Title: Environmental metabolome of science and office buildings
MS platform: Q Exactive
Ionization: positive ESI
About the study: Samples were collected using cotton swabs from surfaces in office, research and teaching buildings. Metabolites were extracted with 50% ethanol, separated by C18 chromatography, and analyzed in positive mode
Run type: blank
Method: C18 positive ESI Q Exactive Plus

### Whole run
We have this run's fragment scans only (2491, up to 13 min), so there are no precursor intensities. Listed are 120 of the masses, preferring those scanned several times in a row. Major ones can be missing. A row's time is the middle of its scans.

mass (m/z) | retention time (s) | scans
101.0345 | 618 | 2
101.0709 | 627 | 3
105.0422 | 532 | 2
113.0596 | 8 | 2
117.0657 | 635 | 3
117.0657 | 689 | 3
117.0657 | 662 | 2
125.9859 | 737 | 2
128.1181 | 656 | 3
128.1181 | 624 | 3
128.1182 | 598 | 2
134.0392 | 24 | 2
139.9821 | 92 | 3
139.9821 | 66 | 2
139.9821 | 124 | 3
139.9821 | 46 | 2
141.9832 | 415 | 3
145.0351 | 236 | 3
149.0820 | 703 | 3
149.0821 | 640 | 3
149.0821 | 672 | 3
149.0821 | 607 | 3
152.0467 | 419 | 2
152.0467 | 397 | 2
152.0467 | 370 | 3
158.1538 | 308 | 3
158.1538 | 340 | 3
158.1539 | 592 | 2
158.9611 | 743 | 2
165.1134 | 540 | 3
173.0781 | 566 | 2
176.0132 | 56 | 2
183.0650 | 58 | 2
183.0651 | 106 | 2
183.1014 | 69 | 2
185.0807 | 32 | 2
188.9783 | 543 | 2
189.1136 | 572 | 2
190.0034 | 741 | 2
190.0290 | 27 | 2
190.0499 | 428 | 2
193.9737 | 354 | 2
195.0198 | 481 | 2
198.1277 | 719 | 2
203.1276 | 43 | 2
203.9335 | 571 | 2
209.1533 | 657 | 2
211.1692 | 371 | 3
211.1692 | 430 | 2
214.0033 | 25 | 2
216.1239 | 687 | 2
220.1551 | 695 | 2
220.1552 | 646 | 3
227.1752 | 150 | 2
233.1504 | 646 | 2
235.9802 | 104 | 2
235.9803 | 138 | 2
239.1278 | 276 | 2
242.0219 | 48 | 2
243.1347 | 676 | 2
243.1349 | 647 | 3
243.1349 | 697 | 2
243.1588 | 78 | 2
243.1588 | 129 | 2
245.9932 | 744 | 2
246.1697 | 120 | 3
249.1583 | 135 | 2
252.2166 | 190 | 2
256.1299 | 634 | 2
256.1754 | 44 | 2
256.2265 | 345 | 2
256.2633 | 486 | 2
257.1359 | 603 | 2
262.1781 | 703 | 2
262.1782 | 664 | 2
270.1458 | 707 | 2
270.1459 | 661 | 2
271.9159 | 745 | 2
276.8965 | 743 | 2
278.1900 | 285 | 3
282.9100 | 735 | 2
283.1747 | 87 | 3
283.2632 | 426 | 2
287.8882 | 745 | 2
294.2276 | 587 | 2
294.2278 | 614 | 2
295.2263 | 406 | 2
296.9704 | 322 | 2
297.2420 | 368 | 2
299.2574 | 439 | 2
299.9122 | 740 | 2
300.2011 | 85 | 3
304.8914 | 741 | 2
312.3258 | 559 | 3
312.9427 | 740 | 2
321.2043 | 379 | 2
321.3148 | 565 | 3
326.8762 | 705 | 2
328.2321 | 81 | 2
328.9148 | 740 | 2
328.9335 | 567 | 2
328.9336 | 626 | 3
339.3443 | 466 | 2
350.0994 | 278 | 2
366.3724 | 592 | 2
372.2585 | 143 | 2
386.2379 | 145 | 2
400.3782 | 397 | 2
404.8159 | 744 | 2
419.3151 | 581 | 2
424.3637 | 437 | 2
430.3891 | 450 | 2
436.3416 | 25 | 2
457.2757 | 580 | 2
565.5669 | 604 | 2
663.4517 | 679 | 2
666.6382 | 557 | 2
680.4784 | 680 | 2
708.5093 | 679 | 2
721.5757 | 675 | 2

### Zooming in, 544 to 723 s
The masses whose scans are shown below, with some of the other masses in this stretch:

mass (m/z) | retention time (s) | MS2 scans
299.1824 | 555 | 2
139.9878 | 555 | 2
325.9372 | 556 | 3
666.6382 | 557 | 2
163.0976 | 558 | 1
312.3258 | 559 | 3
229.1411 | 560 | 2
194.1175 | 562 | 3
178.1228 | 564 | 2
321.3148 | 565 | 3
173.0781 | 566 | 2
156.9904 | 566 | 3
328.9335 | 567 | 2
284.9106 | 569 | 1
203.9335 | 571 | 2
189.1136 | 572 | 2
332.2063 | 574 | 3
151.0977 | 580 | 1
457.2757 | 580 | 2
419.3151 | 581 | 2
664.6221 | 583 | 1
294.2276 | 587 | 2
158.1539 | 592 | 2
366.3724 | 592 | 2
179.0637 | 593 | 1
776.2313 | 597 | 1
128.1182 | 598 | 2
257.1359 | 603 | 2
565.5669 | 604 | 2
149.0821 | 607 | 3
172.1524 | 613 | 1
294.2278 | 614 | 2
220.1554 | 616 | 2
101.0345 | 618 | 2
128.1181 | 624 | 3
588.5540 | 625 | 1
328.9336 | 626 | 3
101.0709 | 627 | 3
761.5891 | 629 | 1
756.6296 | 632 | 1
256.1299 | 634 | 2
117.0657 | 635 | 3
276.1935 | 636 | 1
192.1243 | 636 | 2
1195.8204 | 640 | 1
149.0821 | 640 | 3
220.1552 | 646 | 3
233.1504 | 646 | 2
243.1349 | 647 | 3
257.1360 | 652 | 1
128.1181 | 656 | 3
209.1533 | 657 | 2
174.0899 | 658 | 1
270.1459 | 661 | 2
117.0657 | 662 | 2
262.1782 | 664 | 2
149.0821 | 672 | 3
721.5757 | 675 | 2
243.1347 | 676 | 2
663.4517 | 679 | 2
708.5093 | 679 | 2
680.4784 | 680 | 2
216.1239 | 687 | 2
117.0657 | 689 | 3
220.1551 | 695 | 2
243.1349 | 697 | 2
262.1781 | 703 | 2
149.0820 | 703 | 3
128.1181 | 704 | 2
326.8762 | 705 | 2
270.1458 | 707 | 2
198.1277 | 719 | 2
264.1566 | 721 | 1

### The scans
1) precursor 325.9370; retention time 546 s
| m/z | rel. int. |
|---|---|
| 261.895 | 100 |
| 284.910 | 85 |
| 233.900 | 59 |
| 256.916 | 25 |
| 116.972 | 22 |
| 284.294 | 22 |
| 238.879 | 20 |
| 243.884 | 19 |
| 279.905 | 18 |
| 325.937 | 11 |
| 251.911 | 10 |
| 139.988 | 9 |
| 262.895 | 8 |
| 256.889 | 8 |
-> Reads as inorganic or metal-containing ion.

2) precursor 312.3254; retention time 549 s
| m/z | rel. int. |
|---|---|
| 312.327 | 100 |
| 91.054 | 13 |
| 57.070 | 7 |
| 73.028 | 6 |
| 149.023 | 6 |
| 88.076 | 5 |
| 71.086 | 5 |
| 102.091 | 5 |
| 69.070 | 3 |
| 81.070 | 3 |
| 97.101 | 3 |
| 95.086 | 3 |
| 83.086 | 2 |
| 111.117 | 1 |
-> Composition C20H42NO+; not identified further.
Peaks:
  312.327 = precursor
  111.117 = C8H15+
  102.091 = C5H12NO+
  97.101 = C7H13+
  95.086 = C7H11+
  88.076 = C4H10NO+
  83.086 = C6H11+
  81.070 = C6H9+
  71.086 = C5H11+
  69.070 = C5H9+
  57.070 = C4H9+

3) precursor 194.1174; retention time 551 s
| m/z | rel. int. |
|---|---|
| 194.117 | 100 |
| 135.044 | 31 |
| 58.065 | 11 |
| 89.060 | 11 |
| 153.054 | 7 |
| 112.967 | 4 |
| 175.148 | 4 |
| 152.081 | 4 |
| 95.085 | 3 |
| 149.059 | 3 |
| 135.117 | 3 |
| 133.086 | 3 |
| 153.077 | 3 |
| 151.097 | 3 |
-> Ion C11H16NO2+, likely [M+H]+ of C11H15NO2; structure open.
Ranked candidates for C11H15NO2 [M+H]+:
  CNC(C)Cc1cccc(C(=O)O)c1 (in silico): 0.06
  4-[2-(methylamino)propyl]benzoic acid, CNC(C)Cc1ccc(C(=O)O)cc1: 0.04
  none of these: 0.90
Peaks:
  194.117 = precursor
  149.059 = C9H9O2+ loss of C2H7N
  135.117 = C10H15+ loss of CHNO2
  135.044 = C8H7O2+ loss of C3H9N
  95.085 = C7H11+ loss of C4H5NO2
  58.065 = C3H8N+

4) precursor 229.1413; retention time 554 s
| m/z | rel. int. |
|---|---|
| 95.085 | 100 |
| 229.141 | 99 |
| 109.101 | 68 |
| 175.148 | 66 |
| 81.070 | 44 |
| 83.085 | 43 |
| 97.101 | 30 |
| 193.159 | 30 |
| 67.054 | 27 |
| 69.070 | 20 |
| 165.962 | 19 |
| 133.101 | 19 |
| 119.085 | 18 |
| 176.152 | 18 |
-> Unassigned.

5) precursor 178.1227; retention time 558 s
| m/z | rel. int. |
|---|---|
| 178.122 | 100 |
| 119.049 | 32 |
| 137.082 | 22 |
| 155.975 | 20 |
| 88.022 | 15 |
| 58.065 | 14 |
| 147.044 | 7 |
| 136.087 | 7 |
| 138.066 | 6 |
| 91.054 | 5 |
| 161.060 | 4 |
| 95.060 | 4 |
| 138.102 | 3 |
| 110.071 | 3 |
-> Ion C11H16NO+, likely [M]+ of C11H16NO; structure open.

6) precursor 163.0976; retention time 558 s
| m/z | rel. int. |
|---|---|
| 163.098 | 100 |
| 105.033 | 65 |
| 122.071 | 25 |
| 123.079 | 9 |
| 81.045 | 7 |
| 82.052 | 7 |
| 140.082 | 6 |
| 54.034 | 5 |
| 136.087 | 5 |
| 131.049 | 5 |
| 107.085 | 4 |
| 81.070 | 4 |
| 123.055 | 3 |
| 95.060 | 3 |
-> Composition C8H11N4+; not identified further.

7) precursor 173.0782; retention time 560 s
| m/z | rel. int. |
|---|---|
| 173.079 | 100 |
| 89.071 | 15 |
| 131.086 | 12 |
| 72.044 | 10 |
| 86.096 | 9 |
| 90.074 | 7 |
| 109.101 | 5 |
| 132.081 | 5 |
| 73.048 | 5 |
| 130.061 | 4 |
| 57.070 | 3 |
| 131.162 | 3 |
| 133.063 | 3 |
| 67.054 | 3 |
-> Fragments with one fitting formula: 57.070 C4H9+.

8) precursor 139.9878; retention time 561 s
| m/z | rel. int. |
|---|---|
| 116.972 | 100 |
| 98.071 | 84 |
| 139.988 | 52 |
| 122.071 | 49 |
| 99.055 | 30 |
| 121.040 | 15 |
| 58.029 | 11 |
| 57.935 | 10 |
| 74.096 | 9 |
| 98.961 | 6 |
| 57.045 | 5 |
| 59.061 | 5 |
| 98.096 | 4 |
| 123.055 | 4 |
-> No confident match or formula.

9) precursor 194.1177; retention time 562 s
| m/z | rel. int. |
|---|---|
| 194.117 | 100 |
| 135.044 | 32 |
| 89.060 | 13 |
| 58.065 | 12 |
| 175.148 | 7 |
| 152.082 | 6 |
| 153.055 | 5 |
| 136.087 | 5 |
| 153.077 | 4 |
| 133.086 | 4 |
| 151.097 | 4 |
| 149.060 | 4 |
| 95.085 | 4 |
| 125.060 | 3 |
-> Ion C11H16NO2+, likely [M+H]+ of C11H15NO2; structure open.
Peaks:
  194.117 = precursor
  149.060 = C9H9O2+ loss of C2H7N
  135.044 = C8H7O2+ loss of C3H9N
  125.060 = C7H9O2+ loss of C4H7N
  95.085 = C7H11+ loss of C4H5NO2
  58.065 = C3H8N+

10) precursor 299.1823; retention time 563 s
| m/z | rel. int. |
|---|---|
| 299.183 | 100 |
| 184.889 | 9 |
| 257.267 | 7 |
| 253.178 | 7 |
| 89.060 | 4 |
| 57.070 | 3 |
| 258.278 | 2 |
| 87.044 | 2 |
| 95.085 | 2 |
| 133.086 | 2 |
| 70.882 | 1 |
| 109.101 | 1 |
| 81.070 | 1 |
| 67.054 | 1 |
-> Ion C14H28NaO5+, likely [M+Na]+ of C14H28O5; structure open. Another ion of the same compound would help confirm this.
Peaks:
  299.183 = precursor
  253.178 = C13H26NaO3+ loss of CH2O2
  133.086 = C6H13O3+
  109.101 = C8H13+
  95.085 = C7H11+
  89.060 = C4H9O2+
  87.044 = C4H7O2+
  81.070 = C6H9+
  67.054 = C5H7+
  57.070 = C4H9+

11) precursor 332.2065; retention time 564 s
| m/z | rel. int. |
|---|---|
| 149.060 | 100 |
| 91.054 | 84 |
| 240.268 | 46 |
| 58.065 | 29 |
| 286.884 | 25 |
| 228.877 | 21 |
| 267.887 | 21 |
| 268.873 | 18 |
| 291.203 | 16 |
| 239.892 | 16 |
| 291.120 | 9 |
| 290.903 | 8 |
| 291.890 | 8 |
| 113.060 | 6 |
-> Best ion formula, uncertain: C16H30NO6+. This spectrum alone may not be enough to confirm it.
Peaks:
  149.060 = C9H9O2+
  113.060 = C6H9O2+
  91.054 = C7H7+
  58.065 = C3H8N+

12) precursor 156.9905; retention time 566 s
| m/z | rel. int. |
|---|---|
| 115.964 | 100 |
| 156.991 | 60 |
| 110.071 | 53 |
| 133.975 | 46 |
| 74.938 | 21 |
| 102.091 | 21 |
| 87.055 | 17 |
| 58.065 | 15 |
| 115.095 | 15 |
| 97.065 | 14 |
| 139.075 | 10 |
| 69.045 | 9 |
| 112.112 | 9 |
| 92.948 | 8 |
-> Not annotated.

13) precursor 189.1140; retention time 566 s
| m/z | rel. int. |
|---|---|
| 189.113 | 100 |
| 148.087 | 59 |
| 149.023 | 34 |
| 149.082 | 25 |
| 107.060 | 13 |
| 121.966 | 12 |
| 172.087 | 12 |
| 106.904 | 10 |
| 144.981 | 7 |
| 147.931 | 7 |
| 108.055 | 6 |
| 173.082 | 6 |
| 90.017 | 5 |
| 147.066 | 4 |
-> Best ion formula, uncertain: C10H13N4+.
Peaks:
  189.113 = precursor
  173.082 = C9H9N4+ loss of CH4
  172.087 = C10H10N3+ loss of NH3
  149.082 = C7H9N4+ loss of C3H4
  148.087 = C8H10N3+ loss of C2H3N
  147.066 = C7H7N4+ loss of C3H6
  108.055 = C5H6N3+ loss of C5H7N
  107.060 = C6H7N2+ loss of C4H6N2

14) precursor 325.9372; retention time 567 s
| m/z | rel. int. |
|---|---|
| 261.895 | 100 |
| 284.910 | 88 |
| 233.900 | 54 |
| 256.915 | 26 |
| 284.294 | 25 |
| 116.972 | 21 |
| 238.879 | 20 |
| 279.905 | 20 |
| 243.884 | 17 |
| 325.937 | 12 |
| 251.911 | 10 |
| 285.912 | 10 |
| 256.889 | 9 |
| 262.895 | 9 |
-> Reads as inorganic or metal-containing ion.

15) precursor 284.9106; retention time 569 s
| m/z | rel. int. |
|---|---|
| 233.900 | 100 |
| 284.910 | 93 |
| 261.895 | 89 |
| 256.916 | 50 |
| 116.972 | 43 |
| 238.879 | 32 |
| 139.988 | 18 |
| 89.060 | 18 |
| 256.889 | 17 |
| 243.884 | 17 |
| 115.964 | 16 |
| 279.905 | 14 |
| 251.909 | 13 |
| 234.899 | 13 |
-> Reads as inorganic or metal-containing ion.

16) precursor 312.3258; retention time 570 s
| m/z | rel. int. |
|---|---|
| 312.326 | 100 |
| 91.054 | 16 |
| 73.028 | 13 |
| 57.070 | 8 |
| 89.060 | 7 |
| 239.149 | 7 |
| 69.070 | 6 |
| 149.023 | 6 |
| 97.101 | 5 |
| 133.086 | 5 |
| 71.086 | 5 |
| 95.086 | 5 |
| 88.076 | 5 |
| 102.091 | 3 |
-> Composition C20H42NO+; not identified further. Possibly formed in the source.

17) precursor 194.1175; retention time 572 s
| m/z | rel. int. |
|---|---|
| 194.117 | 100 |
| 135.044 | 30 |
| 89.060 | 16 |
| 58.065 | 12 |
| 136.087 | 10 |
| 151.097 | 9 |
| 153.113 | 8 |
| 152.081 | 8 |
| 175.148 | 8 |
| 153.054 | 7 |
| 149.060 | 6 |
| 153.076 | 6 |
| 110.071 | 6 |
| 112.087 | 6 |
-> Ion C11H16NO2+, likely [M+H]+ of C11H15NO2; structure open.
Ranked candidates for C11H15NO2 [M+H]+:
  1,3-Benzodioxolylbutanamine, CCC(N)Cc1ccc2c(c1)OCO2: 0.10
  CNC(C)Cc1cccc(C(=O)O)c1 (in silico): 0.03
  none of these: 0.87
Peaks:
  194.117 = precursor
  149.060 = C9H9O2+ loss of C2H7N
  135.044 = C8H7O2+ loss of C3H9N
  58.065 = C3H8N+

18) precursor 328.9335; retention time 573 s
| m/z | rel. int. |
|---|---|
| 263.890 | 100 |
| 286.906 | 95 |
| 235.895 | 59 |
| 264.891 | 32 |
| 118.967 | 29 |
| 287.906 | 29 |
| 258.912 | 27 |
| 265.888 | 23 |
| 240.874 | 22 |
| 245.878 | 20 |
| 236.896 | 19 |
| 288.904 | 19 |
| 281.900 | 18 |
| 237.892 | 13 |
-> Reads as inorganic or metal-containing ion.

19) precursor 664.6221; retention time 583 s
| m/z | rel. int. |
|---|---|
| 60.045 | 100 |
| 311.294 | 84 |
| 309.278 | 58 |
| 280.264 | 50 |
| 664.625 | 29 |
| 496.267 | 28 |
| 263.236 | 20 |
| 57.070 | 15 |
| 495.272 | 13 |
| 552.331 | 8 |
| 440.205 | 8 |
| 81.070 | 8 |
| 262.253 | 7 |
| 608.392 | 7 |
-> Ion C42H82NO4+, likely [M]+ of C42H82NO4; structure open.
Ranked candidates for C42H82NO4 [M]+:
  CCCCCCCCC=CCCCCCCCC(=O)OCC[N+](C)(C)CCOC(=O)CCCCCCCCCCCCCCCCC (in silico): 0.19
  none of these: 0.81
Peaks:
  664.625 = precursor
  311.294 = C20H39O2+
  309.278 = C20H37O2+
  280.264 = C18H34NO+
  263.236 = C18H31O+
  262.253 = C18H32N+
  81.070 = C6H9+
  60.045 = C2H6NO+
  57.070 = C4H9+

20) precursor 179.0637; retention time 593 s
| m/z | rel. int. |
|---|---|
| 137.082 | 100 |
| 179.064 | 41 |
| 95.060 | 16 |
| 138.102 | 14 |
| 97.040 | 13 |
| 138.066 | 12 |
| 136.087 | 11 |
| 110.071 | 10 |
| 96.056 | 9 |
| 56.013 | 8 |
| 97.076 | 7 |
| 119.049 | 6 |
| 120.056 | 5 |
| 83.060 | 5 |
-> Fragments with one fitting formula: 95.060 C5H7N2+.

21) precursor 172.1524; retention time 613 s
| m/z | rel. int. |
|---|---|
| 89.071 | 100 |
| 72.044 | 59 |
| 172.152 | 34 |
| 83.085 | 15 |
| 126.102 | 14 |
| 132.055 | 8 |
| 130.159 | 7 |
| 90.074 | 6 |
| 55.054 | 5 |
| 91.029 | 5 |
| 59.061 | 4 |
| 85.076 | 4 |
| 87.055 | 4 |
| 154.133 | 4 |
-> Ion C9H19N2O+, likely [M+H]+ of C9H18N2O; structure open. What was isolated is the M+1 isotope of that ion.

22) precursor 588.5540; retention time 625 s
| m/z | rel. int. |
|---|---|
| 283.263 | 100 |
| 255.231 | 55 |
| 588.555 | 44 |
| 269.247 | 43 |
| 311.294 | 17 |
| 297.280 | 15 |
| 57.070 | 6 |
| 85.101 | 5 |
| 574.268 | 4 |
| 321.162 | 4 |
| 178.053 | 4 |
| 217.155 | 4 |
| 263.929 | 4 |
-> A weak lead: MG 32:0;O, C35H70O5, [M+NH4]+.
Peaks:
  588.555 = precursor
  311.294 = C20H39O2+
  283.263 = C18H35O2+
  269.247 = C17H33O2+
  255.231 = C16H31O2+
  85.101 = C6H13+
  57.070 = C4H9+

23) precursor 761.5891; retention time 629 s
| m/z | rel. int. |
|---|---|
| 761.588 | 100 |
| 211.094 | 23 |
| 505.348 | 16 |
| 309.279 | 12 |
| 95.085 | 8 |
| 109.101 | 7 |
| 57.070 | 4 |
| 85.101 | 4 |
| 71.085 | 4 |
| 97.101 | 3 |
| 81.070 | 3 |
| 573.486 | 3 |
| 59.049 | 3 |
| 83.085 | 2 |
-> Best ion formula, uncertain: C44H82NaO8+.
Peaks:
  761.588 = precursor
  309.279 = C20H37O2+
  211.094 = C9H16NaO4+
  109.101 = C8H13+
  97.101 = C7H13+
  95.085 = C7H11+
  85.101 = C6H13+
  83.085 = C6H11+
  81.070 = C6H9+
  71.085 = C5H11+
  59.049 = C3H7O+
  57.070 = C4H9+

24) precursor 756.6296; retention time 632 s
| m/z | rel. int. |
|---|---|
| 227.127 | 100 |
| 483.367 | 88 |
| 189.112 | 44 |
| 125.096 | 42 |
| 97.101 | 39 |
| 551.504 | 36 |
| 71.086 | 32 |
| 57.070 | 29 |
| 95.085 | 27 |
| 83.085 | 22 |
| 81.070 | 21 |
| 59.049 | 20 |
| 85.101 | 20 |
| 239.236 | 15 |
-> Fragments with one fitting formula: 125.096 C8H13O+, 97.101 C7H13+, 95.085 C7H11+, 85.101 C6H13+, 83.085 C6H11+, 81.070 C6H9+, 71.086 C5H11+, 59.049 C3H7O+, 57.070 C4H9+.

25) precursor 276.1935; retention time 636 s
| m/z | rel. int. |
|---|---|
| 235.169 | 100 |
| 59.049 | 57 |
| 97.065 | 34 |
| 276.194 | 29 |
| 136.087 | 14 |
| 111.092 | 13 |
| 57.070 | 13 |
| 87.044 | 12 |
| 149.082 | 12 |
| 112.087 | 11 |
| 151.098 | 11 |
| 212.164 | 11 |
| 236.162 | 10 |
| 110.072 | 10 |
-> Fragments with one fitting formula: 151.098 C7H11N4+, 149.082 C7H9N4+, 112.087 C5H10N3+, 111.092 C6H11N2+, 97.065 C6H9O+, 87.044 C4H7O2+, 59.049 C3H7O+, 57.070 C4H9+.

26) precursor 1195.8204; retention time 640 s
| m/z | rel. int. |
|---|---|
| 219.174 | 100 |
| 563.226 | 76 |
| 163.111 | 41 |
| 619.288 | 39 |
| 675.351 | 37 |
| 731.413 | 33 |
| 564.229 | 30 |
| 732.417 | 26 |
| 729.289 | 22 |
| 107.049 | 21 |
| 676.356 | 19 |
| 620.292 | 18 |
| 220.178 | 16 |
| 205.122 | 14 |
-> Fragments with one fitting formula: 163.111 C11H15O+, 107.049 C7H7O+.

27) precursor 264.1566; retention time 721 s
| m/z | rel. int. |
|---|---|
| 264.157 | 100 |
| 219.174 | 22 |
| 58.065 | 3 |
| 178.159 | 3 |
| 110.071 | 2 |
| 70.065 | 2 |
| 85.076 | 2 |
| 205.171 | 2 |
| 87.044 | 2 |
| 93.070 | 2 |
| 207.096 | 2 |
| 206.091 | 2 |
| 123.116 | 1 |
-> Fragments with one fitting formula: 123.116 C9H15+, 93.070 C7H9+, 87.044 C4H7O2+, 85.076 C4H9N2+, 70.065 C4H8N+, 58.065 C3H8N+.

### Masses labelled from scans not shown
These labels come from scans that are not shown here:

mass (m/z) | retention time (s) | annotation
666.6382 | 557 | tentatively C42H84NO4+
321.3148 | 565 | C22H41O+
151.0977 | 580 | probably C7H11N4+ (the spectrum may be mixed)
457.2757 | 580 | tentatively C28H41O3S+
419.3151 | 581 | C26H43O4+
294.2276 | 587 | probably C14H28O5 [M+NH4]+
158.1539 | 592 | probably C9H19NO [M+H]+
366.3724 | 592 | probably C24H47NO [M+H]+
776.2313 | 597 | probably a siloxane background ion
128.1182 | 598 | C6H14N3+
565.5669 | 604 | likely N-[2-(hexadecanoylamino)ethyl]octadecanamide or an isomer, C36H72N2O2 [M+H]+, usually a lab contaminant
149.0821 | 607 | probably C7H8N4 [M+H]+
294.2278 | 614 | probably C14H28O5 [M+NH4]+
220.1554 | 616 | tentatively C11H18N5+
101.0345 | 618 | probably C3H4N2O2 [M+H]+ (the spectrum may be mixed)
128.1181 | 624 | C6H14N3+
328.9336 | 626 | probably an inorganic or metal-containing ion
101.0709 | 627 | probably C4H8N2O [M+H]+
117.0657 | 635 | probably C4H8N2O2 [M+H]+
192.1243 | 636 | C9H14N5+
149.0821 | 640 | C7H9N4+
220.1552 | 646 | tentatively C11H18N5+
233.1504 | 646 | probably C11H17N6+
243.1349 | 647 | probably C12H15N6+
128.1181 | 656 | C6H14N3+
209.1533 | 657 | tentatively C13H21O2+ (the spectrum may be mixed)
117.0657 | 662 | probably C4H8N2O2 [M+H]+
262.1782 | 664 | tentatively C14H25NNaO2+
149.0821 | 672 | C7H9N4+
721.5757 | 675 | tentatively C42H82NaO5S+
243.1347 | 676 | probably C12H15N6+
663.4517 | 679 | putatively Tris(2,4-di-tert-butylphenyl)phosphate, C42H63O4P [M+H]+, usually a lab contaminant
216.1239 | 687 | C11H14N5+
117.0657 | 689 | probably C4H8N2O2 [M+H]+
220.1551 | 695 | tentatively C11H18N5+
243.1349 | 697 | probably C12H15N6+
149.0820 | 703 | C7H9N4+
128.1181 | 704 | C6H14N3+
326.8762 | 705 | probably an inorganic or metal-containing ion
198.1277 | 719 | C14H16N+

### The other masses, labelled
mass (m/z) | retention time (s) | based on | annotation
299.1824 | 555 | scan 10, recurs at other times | probably C14H28O5 [M+Na]+ (perhaps background, or a peak's tail)
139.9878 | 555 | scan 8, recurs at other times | unknown (perhaps background, or a peak's tail)
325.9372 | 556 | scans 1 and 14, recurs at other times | probably an inorganic or metal-containing ion (perhaps background, or a peak's tail)
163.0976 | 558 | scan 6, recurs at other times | probably C8H11N4+ (perhaps background, or a peak's tail)
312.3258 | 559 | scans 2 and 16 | C20H42NO+
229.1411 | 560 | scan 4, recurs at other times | unknown (perhaps background, or a peak's tail)
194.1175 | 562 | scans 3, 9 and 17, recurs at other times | probably C11H15NO2 [M+H]+ (perhaps background, or a peak's tail)
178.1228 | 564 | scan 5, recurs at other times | probably C11H16NO [M]+ (perhaps background, or a peak's tail)
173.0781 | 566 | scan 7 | unknown
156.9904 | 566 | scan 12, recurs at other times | unknown (perhaps background, or a peak's tail)
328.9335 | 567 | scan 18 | probably an inorganic or metal-containing ion
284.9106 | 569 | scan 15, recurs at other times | probably an inorganic or metal-containing ion (perhaps background, or a peak's tail)
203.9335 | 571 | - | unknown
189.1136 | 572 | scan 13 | tentatively C10H13N4+
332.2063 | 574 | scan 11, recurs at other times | tentatively C16H30NO6+ (perhaps background, or a peak's tail)
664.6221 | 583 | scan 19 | probably C42H82NO4 [M]+
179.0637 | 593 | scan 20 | unknown
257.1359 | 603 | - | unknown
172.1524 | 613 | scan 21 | perhaps an isotope peak of C9H19N2O+
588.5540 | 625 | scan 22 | tentatively MG 32:0;O, C35H70O5 [M+NH4]+
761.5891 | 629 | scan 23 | tentatively C44H82NaO8+
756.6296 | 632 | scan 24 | unknown
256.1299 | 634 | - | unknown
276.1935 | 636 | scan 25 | unknown
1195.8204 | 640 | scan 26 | unknown
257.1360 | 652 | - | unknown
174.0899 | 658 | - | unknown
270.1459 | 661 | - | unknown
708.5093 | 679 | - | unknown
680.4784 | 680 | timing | probably [M+NH4]+ of the molecule that gives 663.4517 (putatively Tris(2,4-di-tert-butylphenyl)phosphate), usually a lab contaminant
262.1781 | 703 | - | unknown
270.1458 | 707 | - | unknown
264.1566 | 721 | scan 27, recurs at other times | unknown (perhaps background, or a peak's tail)

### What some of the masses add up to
- At 679 s, 2 masses probably come from one molecule, putatively Tris(2,4-di-tert-butylphenyl)phosphate (C42H63O4P), usually a lab contaminant: 663.4517 [M+H]+ and 680.4784 [M+NH4]+.